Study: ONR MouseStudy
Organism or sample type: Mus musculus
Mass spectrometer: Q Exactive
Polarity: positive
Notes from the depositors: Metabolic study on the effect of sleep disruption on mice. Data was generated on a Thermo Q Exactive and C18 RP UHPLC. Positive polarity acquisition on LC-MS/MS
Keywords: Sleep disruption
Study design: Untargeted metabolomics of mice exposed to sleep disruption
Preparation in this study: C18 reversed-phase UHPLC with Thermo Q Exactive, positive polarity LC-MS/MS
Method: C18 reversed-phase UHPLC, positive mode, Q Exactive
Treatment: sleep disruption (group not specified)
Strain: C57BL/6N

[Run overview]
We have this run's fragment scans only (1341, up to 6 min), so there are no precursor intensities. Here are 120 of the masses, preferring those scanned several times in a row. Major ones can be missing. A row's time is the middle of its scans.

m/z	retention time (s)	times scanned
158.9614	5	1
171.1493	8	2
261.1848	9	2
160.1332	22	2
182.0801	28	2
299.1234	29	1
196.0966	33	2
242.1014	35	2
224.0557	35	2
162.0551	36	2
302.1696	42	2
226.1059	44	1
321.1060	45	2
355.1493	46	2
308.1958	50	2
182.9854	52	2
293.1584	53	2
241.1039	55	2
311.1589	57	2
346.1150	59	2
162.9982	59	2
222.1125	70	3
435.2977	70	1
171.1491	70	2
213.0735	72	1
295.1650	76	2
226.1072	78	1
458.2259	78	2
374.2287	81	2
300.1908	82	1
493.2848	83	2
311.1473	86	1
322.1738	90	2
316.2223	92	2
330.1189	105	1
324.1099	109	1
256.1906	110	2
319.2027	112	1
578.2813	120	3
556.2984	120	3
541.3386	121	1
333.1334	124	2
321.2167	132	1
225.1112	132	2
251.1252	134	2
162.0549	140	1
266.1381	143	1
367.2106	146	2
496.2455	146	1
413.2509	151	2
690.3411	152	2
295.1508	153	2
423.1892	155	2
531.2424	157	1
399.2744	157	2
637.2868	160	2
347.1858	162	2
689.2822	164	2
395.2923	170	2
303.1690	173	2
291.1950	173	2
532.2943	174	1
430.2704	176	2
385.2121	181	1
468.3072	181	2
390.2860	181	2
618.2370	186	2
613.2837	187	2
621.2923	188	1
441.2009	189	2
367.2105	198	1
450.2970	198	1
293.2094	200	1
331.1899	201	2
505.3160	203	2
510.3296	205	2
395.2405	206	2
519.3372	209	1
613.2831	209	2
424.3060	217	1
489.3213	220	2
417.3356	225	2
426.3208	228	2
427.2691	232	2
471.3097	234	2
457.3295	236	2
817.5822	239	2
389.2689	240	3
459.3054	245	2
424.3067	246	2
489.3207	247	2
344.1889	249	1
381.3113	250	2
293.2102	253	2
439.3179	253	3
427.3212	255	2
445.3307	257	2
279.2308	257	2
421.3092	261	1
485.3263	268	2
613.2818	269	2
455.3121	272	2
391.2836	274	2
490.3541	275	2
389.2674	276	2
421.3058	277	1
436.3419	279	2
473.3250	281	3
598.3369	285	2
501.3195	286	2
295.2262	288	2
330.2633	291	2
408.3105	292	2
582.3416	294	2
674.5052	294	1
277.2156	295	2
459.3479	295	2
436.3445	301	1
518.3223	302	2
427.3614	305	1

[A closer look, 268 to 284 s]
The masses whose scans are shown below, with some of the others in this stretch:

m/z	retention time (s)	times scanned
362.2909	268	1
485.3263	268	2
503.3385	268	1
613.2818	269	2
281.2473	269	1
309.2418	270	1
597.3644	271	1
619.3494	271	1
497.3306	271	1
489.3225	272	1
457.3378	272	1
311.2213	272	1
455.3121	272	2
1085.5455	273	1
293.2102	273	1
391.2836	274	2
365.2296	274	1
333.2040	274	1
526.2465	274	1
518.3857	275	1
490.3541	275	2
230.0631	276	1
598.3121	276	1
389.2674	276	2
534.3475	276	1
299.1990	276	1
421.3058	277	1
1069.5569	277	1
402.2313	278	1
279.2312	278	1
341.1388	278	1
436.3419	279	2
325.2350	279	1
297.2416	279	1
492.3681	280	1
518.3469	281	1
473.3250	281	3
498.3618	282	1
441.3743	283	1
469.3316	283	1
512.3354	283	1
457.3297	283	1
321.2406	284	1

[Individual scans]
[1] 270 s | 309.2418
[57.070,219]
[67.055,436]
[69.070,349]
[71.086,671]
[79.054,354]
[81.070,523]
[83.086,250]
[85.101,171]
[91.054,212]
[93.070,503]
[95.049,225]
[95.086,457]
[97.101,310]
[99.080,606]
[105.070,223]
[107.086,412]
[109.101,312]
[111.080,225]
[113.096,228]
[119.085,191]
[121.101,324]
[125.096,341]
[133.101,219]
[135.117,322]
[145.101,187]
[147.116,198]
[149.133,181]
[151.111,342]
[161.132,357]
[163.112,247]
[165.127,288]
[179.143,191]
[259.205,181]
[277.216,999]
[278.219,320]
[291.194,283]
A weak lead: FA 18:3;O methyl ester, C19H32O3, [M+H]+. Estimated probability 0.62.
Peak formulas, by exact mass:
- 57.070: C4H9+
- 67.055: C5H7+
- 69.070: C5H9+
- 71.086: C5H11+
- 79.054: C6H7+
- 81.070: C6H9+
- 83.086: C6H11+
- 85.101: C6H13+
- 91.054: C7H7+
- 93.070: C7H9+
- 95.049: C6H7O+
- 95.086: C7H11+
- 97.101: C7H13+
- 99.080: C6H11O+
- 105.070: C8H9+
- 107.086: C8H11+
- 109.101: C8H13+
- 111.080: C7H11O+
- 113.096: C7H13O+
- 119.085: C9H11+
- 125.096: C8H13O+
- 133.101: C10H13+
- 135.117: C10H15+
- 145.101: C11H13+
- 147.116: C11H15+
- 149.133: C11H17+
- 151.111: C10H15O+
- 161.132: C12H17+
- 163.112: C11H15O+
- 165.127: C11H17O+
- 179.143: C12H19O+
- 259.205: C18H27O+
- 277.216: C18H29O2+

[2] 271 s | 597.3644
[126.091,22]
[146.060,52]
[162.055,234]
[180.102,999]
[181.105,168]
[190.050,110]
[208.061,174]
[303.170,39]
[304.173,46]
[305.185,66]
Tentatively Stercobilinogen, CCC1C(=O)NC(Cc2[nH]c(Cc3[nH]c(CC4NC(=O)C(C)C4CC)c(C)c3CCC(=O)O)c(CCC(=O)O)c2C)C1C (C33H48N4O6, [M+H]+). Estimated probability 0.67. Class: Tetrapyrroles and derivatives. This scan alone may not settle the call.
Candidates for C33H48N4O6 [M+H]+, with the chance of each:
- Stercobilinogen, CCC1C(=O)NC(Cc2[nH]c(Cc3[nH]c(CC4NC(=O)C(C)C4CC)c(C)c3CCC(=O)O)c(CCC(=O)O)c2C)C1C 0.67
- none of these 0.33
Peak formulas, by exact mass:
- 146.060: C9H8NO+
- 162.055: C9H8NO2+
- 180.102: C10H14NO2+
- 190.050: C10H8NO3+
- 208.061: C10H10NO4+
- 305.185: C17H25N2O3+

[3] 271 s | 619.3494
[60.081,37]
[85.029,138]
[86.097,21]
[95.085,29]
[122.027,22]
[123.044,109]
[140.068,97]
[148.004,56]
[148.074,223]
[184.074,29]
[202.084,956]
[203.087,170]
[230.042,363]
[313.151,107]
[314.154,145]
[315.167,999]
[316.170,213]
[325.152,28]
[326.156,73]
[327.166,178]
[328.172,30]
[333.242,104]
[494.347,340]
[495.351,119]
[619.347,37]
Elutes with scan 2, and the two masses fit one molecule, C33H48N4O6, as [M+H]+ there and [M+Na]+ here. Tentatively Stercobilinogen, CCC1C(=O)NC(Cc2[nH]c(Cc3[nH]c(CC4NC(=O)C(C)C4CC)c(C)c3CCC(=O)O)c(CCC(=O)O)c2C)C1C (C33H48N4O6, [M+Na]+). This scan alone may not settle the call. Estimated probability 0.66.
Candidates for C33H48N4O6 [M+Na]+, with the chance of each:
- Stercobilinogen, CCC1C(=O)NC(Cc2[nH]c(Cc3[nH]c(CC4NC(=O)C(C)C4CC)c(C)c3CCC(=O)O)c(CCC(=O)O)c2C)C1C 0.66
- none of these 0.34
Peak formulas, by exact mass:
- 85.029: C4H5O2+
- 123.044: C7H7O2+
- 140.068: C5H11NNaO2+
- 148.074: C7H11NNaO+
- 314.154: C22H20NO+
- 619.347: C33H48N4NaO6+ (precursor)

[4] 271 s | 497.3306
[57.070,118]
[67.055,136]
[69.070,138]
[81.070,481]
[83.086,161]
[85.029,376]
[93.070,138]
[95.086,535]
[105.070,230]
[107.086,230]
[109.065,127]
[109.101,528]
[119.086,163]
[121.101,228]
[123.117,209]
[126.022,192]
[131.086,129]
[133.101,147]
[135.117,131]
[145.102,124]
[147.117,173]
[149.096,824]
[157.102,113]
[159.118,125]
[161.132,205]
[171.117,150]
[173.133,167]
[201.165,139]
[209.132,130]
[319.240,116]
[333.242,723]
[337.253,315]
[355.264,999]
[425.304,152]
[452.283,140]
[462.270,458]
By mass alone: 173.133 C13H17+, 171.117 C13H15+, 161.132 C12H17+, 159.118 C12H15+, 157.102 C12H13+, 147.117 C11H15+, 145.102 C11H13+, 135.117 C10H15+, 133.101 C10H13+, 131.086 C10H11+, 123.117 C9H15+, 119.086 C9H11+, 109.101 C8H13+, 107.086 C8H11+, 105.070 C8H9+, 95.086 C7H11+, 93.070 C7H9+, 85.029 C4H5O2+, 83.086 C6H11+, 81.070 C6H9+, 69.070 C5H9+, 67.055 C5H7+, 57.070 C4H9+. No formula scored well. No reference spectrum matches.

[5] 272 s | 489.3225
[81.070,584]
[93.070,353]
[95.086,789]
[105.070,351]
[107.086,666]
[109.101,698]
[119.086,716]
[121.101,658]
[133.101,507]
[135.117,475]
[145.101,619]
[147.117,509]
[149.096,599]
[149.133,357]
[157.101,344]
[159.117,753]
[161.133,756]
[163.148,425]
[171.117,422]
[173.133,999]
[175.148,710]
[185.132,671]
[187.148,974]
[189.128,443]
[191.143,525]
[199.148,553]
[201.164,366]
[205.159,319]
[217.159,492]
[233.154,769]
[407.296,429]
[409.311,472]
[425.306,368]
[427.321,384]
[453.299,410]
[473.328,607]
Neutral losses: 2 H2O to 453.299, CH2O2 + H2O to 425.306. By mass alone: 173.133 C13H17+, 171.117 C13H15+, 163.148 C12H19+, 161.133 C12H17+, 159.117 C12H15+, 157.101 C12H13+, 149.133 C11H17+, 147.117 C11H15+, 145.101 C11H13+, 135.117 C10H15+, 133.101 C10H13+, 119.086 C9H11+, 109.101 C8H13+, 107.086 C8H11+, 105.070 C8H9+, 95.086 C7H11+, 93.070 C7H9+, 81.070 C6H9+. No formula scored well. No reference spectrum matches.

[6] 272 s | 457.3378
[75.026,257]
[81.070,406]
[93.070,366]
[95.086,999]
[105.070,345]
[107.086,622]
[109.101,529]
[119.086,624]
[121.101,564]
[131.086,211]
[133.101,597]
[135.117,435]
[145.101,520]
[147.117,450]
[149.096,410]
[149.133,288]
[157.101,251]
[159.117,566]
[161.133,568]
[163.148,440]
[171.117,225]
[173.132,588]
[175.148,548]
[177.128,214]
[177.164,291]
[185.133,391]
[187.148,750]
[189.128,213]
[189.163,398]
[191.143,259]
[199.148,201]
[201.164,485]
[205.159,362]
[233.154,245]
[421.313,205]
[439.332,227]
Ion formula probably C23H45N4O5+. The call may need more than this one scan. Estimated probability 0.54.
Peak formulas, by exact mass:
- 81.070: C6H9+
- 93.070: C7H9+
- 95.086: C7H11+
- 105.070: C8H9+
- 107.086: C8H11+
- 109.101: C8H13+
- 119.086: C9H11+
- 131.086: C10H11+
- 133.101: C10H13+
- 135.117: C10H15+
- 145.101: C11H13+
- 147.117: C11H15+
- 149.096: C10H13O+
- 149.133: C11H17+
- 157.101: C12H13+
- 159.117: C12H15+
- 161.133: C12H17+
- 163.148: C12H19+
- 171.117: C13H15+
- 173.132: C13H17+
- 175.148: C13H19+
- 177.128: C12H17O+
- 177.164: C13H21+
- 185.133: C14H17+
- 187.148: C14H19+
- 189.128: C13H17O+
- 189.163: C14H21+
- 191.143: C13H19O+
- 199.148: C15H19+
- 201.164: C15H21+
- 205.159: C14H21O+
- 233.154: C15H21O2+

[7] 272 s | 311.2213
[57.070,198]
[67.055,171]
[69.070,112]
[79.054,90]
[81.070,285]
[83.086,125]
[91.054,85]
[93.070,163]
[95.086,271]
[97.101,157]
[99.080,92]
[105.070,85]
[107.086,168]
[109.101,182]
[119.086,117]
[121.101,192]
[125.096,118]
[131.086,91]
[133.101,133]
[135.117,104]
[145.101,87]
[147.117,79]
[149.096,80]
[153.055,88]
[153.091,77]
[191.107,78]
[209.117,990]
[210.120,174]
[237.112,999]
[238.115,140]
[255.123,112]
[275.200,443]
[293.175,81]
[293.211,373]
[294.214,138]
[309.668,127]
Composition C18H31O4+; not identified further. Estimated probability 1.00.
Peak formulas, by exact mass:
- 57.070: C4H9+
- 67.055: C5H7+
- 69.070: C5H9+
- 79.054: C6H7+
- 81.070: C6H9+
- 83.086: C6H11+
- 91.054: C7H7+
- 93.070: C7H9+
- 95.086: C7H11+
- 97.101: C7H13+
- 99.080: C6H11O+
- 105.070: C8H9+
- 107.086: C8H11+
- 109.101: C8H13+
- 119.086: C9H11+
- 125.096: C8H13O+
- 131.086: C10H11+
- 133.101: C10H13+
- 135.117: C10H15+
- 145.101: C11H13+
- 147.117: C11H15+
- 149.096: C10H13O+
- 153.055: C8H9O3+
- 153.091: C9H13O2+
- 209.117: C12H17O3+
- 275.200: C18H27O2+
- 293.211: C18H29O3+

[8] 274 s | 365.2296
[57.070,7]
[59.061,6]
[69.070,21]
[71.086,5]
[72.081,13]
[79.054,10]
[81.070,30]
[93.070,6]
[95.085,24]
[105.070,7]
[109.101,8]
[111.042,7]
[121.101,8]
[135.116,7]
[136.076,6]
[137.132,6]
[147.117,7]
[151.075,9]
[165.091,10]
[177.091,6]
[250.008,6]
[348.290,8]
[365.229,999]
Ion formula probably C21H33O5+. This scan alone may not settle the call. Estimated probability 0.82.
Peak formulas, by exact mass:
- 57.070: C4H9+
- 69.070: C5H9+
- 71.086: C5H11+
- 79.054: C6H7+
- 81.070: C6H9+
- 93.070: C7H9+
- 95.085: C7H11+
- 105.070: C8H9+
- 109.101: C8H13+
- 135.116: C10H15+
- 137.132: C10H17+
- 147.117: C11H15+
- 151.075: C9H11O2+
- 165.091: C10H13O2+
- 177.091: C11H13O2+
- 365.229: C21H33O5+ (precursor)

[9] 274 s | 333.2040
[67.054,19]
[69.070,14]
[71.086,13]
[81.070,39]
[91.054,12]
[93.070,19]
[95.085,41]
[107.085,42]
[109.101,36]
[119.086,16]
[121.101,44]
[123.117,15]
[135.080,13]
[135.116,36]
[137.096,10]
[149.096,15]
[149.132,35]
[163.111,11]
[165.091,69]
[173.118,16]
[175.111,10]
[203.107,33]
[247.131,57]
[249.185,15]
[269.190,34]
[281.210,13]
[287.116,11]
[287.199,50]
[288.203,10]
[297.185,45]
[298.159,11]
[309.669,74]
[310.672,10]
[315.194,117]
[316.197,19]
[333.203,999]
Composition C18H30NaO4+; not identified further. Another ion of the same compound would help confirm this. Estimated probability 0.94.
Peak formulas, by exact mass:
- 67.054: C5H7+
- 69.070: C5H9+
- 71.086: C5H11+
- 81.070: C6H9+
- 91.054: C7H7+
- 93.070: C7H9+
- 95.085: C7H11+
- 107.085: C8H11+
- 109.101: C8H13+
- 119.086: C9H11+
- 123.117: C9H15+
- 135.080: C9H11O+
- 135.116: C10H15+
- 137.096: C9H13O+
- 149.096: C10H13O+
- 149.132: C11H17+
- 163.111: C11H15O+
- 165.091: C10H13O2+
- 173.118: C9H17O3+
- 175.111: C12H15O+
- 247.131: C13H20NaO3+
- 249.185: C16H25O2+
- 287.199: C17H28NaO2+
- 315.194: C18H28NaO3+
- 333.203: C18H30NaO4+ (precursor)

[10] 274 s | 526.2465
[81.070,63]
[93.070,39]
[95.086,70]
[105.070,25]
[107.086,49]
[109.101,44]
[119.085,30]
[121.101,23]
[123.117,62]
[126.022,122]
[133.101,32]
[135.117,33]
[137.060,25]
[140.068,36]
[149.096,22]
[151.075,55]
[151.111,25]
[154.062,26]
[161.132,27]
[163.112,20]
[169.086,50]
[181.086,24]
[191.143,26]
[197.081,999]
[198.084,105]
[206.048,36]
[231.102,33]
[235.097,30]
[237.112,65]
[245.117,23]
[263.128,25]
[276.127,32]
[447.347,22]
Ion formula probably C26H40NO8S+. This scan alone may not settle the call. Estimated probability 0.73.
Candidates for C26H39NO8S [M+H]+, with the chance of each:
- COc1c(O)c(C)c(CC=C(C)CCC=C(C)CCC=C(C)C(=O)NCCS(=O)(=O)O)c(O)c1OC (in silico) 0.10
- none of these 0.90
Peak formulas, by exact mass:
- 81.070: C6H9+
- 95.086: C7H11+
- 107.086: C8H11+
- 109.101: C8H13+
- 123.117: C9H15+
- 126.022: C2H8NO3S+
- 151.075: C9H11O2+
- 169.086: C9H13O3+
- 197.081: C10H13O4+
- 237.112: C13H17O4+

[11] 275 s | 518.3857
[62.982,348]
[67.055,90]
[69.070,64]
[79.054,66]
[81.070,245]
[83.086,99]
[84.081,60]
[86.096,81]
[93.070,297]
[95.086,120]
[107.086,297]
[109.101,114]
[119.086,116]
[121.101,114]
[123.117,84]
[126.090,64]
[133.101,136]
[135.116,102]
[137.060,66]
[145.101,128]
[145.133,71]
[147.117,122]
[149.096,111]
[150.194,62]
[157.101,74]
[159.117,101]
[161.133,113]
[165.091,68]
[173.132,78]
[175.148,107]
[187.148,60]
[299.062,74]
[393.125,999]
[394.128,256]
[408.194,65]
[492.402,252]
Ion formula probably C31H52NO5+. Estimated probability 0.69.
Peak formulas, by exact mass:
- 67.055: C5H7+
- 69.070: C5H9+
- 79.054: C6H7+
- 81.070: C6H9+
- 83.086: C6H11+
- 84.081: C5H10N+
- 86.096: C5H12N+
- 93.070: C7H9+
- 95.086: C7H11+
- 107.086: C8H11+
- 109.101: C8H13+
- 119.086: C9H11+
- 123.117: C9H15+
- 126.090: C7H12NO+
- 133.101: C10H13+
- 135.116: C10H15+
- 137.060: C8H9O2+
- 145.101: C11H13+
- 147.117: C11H15+
- 149.096: C10H13O+
- 157.101: C12H13+
- 159.117: C12H15+
- 161.133: C12H17+
- 165.091: C10H13O2+
- 173.132: C13H17+
- 175.148: C13H19+
- 187.148: C14H19+

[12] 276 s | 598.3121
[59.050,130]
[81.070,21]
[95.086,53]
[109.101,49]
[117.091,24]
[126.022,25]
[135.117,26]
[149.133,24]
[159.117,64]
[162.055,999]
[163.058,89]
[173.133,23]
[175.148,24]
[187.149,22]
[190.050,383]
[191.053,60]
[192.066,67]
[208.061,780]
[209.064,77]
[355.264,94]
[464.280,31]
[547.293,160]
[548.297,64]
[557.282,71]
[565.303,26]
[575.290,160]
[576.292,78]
By mass alone: 159.117 C12H15+, 95.086 C7H11+, 59.050 C3H7O+. No formula scored well. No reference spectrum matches.

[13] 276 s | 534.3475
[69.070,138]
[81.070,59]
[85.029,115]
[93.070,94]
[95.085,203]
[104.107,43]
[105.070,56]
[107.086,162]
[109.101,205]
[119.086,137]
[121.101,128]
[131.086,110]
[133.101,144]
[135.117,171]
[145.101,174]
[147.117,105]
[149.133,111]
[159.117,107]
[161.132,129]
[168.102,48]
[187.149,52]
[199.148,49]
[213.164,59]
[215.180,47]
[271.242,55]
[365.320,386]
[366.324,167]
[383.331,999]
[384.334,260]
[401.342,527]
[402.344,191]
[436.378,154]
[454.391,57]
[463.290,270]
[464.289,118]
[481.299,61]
Ion C27H52NO7S+, likely [M+NH4]+ of C27H48O7S; structure open.

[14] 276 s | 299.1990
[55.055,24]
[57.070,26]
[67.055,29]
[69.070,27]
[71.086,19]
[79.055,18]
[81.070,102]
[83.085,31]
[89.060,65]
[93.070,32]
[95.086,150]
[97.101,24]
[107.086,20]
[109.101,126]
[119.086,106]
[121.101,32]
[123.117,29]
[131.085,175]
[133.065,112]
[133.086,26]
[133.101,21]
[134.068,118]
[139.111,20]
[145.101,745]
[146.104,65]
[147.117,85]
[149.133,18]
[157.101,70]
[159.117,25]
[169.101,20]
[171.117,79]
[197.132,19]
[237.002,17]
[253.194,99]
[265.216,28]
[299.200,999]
Composition C20H27O2+; not identified further. Estimated probability 1.00.
Peak formulas, by exact mass:
- 81.070: C6H9+
- 83.085: C6H11+
- 93.070: C7H9+
- 95.086: C7H11+
- 109.101: C8H13+
- 119.086: C9H11+
- 131.085: C10H11+
- 133.065: C9H9O+
- 145.101: C11H13+
- 147.117: C11H15+
- 157.101: C12H13+
- 171.117: C13H15+
- 253.194: C19H25+
- 299.200: C20H27O2+ (precursor)

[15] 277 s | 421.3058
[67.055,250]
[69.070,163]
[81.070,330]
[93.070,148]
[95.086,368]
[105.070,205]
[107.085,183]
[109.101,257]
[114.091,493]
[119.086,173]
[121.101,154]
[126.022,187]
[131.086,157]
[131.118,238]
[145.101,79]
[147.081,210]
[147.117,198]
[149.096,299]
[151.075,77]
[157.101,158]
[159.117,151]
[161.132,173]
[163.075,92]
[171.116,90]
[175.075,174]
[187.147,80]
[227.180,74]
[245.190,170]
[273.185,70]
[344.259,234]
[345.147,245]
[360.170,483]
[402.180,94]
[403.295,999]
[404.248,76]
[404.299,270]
Ion formula probably C24H41N2O4+. Estimated probability 0.59.
Peak formulas, by exact mass:
- 67.055: C5H7+
- 69.070: C5H9+
- 81.070: C6H9+
- 93.070: C7H9+
- 95.086: C7H11+
- 105.070: C8H9+
- 107.085: C8H11+
- 109.101: C8H13+
- 114.091: C6H12NO+
- 119.086: C9H11+
- 131.086: C10H11+
- 131.118: C6H15N2O+
- 145.101: C11H13+
- 147.081: C10H11O+
- 147.117: C11H15+
- 149.096: C10H13O+
- 151.075: C9H11O2+
- 157.101: C12H13+
- 159.117: C12H15+
- 161.132: C12H17+
- 163.075: C10H11O2+
- 171.116: C13H15+
- 175.075: C11H11O2+
- 187.147: C14H19+
- 227.180: C17H23+
- 245.190: C17H25O+
- 273.185: C18H25O2+
- 344.259: C22H34NO2+
- 403.295: C24H39N2O3+

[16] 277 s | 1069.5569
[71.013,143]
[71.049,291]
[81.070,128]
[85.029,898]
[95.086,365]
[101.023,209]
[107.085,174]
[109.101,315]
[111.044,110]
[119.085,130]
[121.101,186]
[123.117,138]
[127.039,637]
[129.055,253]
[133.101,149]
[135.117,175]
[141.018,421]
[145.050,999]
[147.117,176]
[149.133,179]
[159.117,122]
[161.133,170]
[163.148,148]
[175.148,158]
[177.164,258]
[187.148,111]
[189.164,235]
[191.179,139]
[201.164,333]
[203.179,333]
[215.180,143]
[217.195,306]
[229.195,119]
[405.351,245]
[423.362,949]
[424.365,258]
[M+H]+ of C54H84O21; probably Soyasaponin bg, CC1=C(O)C(=O)CC(OC2CC(C)(C)CC3C4=CCC5C6(C)CCC(OC7OC(C(=O)O)C(O)C(O)C7OC7OC(CO)C(O)C(O)C7OC7OC(C)C(O)C(O)C7O)C(C)(CO)C6CCC5(C)C4(C)CCC23C)O1 or a near isomer. Estimated probability 0.89.
Candidates, with the chance of each:
- Soyasaponin bg, CC1=C(O)C(=O)CC(OC2CC(C)(C)CC3C4=CCC5C6(C)CCC(OC7OC(C(=O)O)C(O)C(O)C7OC7OC(CO)C(O)C(O)C7OC7OC(C)C(O)C(O)C7O)C(C)(CO)C6CCC5(C)C4(C)CCC23C)O1 as [M+H]+ 0.21
- Primulic acid, CC1OC(OC2C(OC3CCC4(C)C(CCC5(C)C4CC=C4C6CC(C)(C)CCC6(CO)C(O)CC45C)C3(C)C)OC(C(=O)O)C(OC3OC(COC4OC(CO)C(O)C(O)C4O)C(O)C(O)C3O)C2O)C(O)C(O)C1O as [M+H-2H2O]+ 0.03
- none of these 0.76
Peak formulas, by exact mass:
- 71.013: C3H3O2+
- 71.049: C4H7O+
- 81.070: C6H9+
- 85.029: C4H5O2+
- 95.086: C7H11+
- 101.023: C4H5O3+
- 107.085: C8H11+
- 109.101: C8H13+
- 111.044: C6H7O2+
- 119.085: C9H11+
- 123.117: C9H15+
- 127.039: C6H7O3+
- 129.055: C6H9O3+
- 133.101: C10H13+
- 135.117: C10H15+
- 141.018: C6H5O4+
- 145.050: C6H9O4+
- 147.117: C11H15+
- 149.133: C11H17+
- 159.117: C12H15+
- 161.133: C12H17+
- 163.148: C12H19+
- 175.148: C13H19+
- 177.164: C13H21+
- 187.148: C14H19+
- 189.164: C14H21+
- 191.179: C14H23+
- 201.164: C15H21+
- 203.179: C15H23+
- 215.180: C16H23+
- 217.195: C16H25+
- 229.195: C17H25+
- 405.351: C30H45+
- 423.362: C30H47O+

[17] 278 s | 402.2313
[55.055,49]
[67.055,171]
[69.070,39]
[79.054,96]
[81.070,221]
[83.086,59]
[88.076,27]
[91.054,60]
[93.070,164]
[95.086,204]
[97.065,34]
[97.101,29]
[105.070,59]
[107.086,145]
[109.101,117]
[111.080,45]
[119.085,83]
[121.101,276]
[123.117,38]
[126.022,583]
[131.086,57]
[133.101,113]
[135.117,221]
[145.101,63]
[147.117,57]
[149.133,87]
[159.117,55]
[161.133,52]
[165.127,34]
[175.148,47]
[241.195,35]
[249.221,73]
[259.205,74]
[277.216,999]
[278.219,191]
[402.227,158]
A weak lead: FA 18:3;O amide of taurine, C20H35NO5S, [M+H]+. Estimated probability 0.62.
Peak formulas, by exact mass:
- 55.055: C4H7+
- 67.055: C5H7+
- 79.054: C6H7+
- 81.070: C6H9+
- 83.086: C6H11+
- 91.054: C7H7+
- 93.070: C7H9+
- 95.086: C7H11+
- 105.070: C8H9+
- 107.086: C8H11+
- 109.101: C8H13+
- 111.080: C7H11O+
- 119.085: C9H11+
- 126.022: C2H8NO3S+
- 131.086: C10H11+
- 133.101: C10H13+
- 135.117: C10H15+
- 145.101: C11H13+
- 147.117: C11H15+
- 149.133: C11H17+
- 159.117: C12H15+
- 161.133: C12H17+
- 175.148: C13H19+
- 249.221: C17H29O+
- 259.205: C18H27O+
- 277.216: C18H29O2+
- 402.227: C20H36NO5S+ (precursor)

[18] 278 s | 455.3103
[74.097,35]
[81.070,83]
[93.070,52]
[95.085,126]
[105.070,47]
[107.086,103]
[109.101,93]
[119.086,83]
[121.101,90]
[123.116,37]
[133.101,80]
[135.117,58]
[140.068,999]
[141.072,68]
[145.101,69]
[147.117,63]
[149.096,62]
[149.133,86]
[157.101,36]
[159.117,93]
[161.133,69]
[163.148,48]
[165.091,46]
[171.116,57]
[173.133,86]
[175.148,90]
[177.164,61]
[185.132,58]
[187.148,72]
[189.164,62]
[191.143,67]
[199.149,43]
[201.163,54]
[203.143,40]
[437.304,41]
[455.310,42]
Ion formula probably C27H44NaO4+. Another ion of the same compound would help confirm this. Much of the strong signal is not assigned to this ion.

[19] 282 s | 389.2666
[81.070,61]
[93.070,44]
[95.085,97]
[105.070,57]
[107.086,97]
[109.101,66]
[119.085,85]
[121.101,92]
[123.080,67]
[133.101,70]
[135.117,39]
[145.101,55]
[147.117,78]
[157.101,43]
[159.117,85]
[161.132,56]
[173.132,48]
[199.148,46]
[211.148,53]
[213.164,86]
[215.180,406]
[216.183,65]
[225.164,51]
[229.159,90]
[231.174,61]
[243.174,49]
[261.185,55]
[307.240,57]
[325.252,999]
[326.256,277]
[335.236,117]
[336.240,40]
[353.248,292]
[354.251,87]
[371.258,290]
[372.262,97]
Level 3: related to the [M+H-H2O]+ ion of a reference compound, CC(C=CC(=O)O)C1CCC2C3CCC4CC(O)CCC4(C)C3CC(O)C12C, with +O (+15.9949 Da). Ion formula C24H37O4+. The formula is firmer than the structure.
Peak formulas, by exact mass:
- 95.085: C7H11+
- 105.070: C8H9+
- 107.086: C8H11+
- 109.101: C8H13+
- 119.085: C9H11+
- 123.080: C8H11O+
- 133.101: C10H13+
- 135.117: C10H15+
- 145.101: C11H13+
- 147.117: C11H15+
- 157.101: C12H13+
- 159.117: C12H15+
- 161.132: C12H17+
- 173.132: C13H17+
- 199.148: C15H19+
- 211.148: C16H19+
- 213.164: C16H21+
- 215.180: C16H23+
- 225.164: C17H21+
- 229.159: C16H21O+
- 231.174: C16H23O+
- 243.174: C17H23O+
- 261.185: C17H25O2+
- 325.252: C23H33O+
- 335.236: C24H31O+
- 353.248: C24H33O2+
- 371.258: C24H35O3+

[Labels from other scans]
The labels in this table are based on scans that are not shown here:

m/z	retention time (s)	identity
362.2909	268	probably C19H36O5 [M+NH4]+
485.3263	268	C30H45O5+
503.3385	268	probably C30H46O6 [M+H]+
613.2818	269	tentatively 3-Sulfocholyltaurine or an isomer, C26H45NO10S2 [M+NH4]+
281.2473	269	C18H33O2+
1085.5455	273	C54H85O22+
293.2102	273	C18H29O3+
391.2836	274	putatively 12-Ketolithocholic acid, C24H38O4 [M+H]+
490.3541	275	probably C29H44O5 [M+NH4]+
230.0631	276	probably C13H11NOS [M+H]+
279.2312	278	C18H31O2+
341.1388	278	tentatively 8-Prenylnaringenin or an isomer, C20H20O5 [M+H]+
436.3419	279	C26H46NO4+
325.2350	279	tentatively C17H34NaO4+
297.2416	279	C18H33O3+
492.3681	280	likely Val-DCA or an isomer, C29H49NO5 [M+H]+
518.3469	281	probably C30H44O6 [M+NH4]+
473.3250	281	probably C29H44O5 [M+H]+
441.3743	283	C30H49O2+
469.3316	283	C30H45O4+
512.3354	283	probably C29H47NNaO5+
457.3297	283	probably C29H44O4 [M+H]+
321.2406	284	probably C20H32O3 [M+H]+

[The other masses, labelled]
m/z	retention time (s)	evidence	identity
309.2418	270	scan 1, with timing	tentatively FA 18:3;O methyl ester, C19H32O3 [M+H]+, though it may just be [M+H-2H2O]+ of the molecule that gives 362.2909 (C19H36O5)
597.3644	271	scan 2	tentatively Stercobilinogen, C33H48N4O6 [M+H]+
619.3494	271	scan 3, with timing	probably [M+Na]+ of the molecule that gives 597.3644 (tentatively Stercobilinogen)
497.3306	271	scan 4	not assigned
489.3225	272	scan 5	not assigned
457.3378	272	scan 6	tentatively C23H45N4O5+
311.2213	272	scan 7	C18H31O4+
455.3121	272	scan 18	tentatively C27H44NaO4+ (the spectrum may be mixed)
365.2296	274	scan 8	tentatively C21H33O5+
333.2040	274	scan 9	probably C18H30NaO4+
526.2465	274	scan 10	tentatively C26H40NO8S+
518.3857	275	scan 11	tentatively C31H52NO5+
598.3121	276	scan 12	not assigned
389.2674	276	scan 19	C24H37O4+
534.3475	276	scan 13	probably C27H48O7S [M+NH4]+
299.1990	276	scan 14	C20H27O2+
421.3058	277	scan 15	tentatively C24H41N2O4+
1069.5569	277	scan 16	likely Soyasaponin bg or an isomer, C54H84O21 [M+H]+
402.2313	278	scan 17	tentatively FA 18:3;O amide of taurine, C20H35NO5S [M+H]+
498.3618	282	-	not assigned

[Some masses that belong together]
- At 271 s, 2 masses probably come from one molecule, tentatively Stercobilinogen (C33H48N4O6): 597.3644 [M+H]+ and 619.3494 [M+Na]+.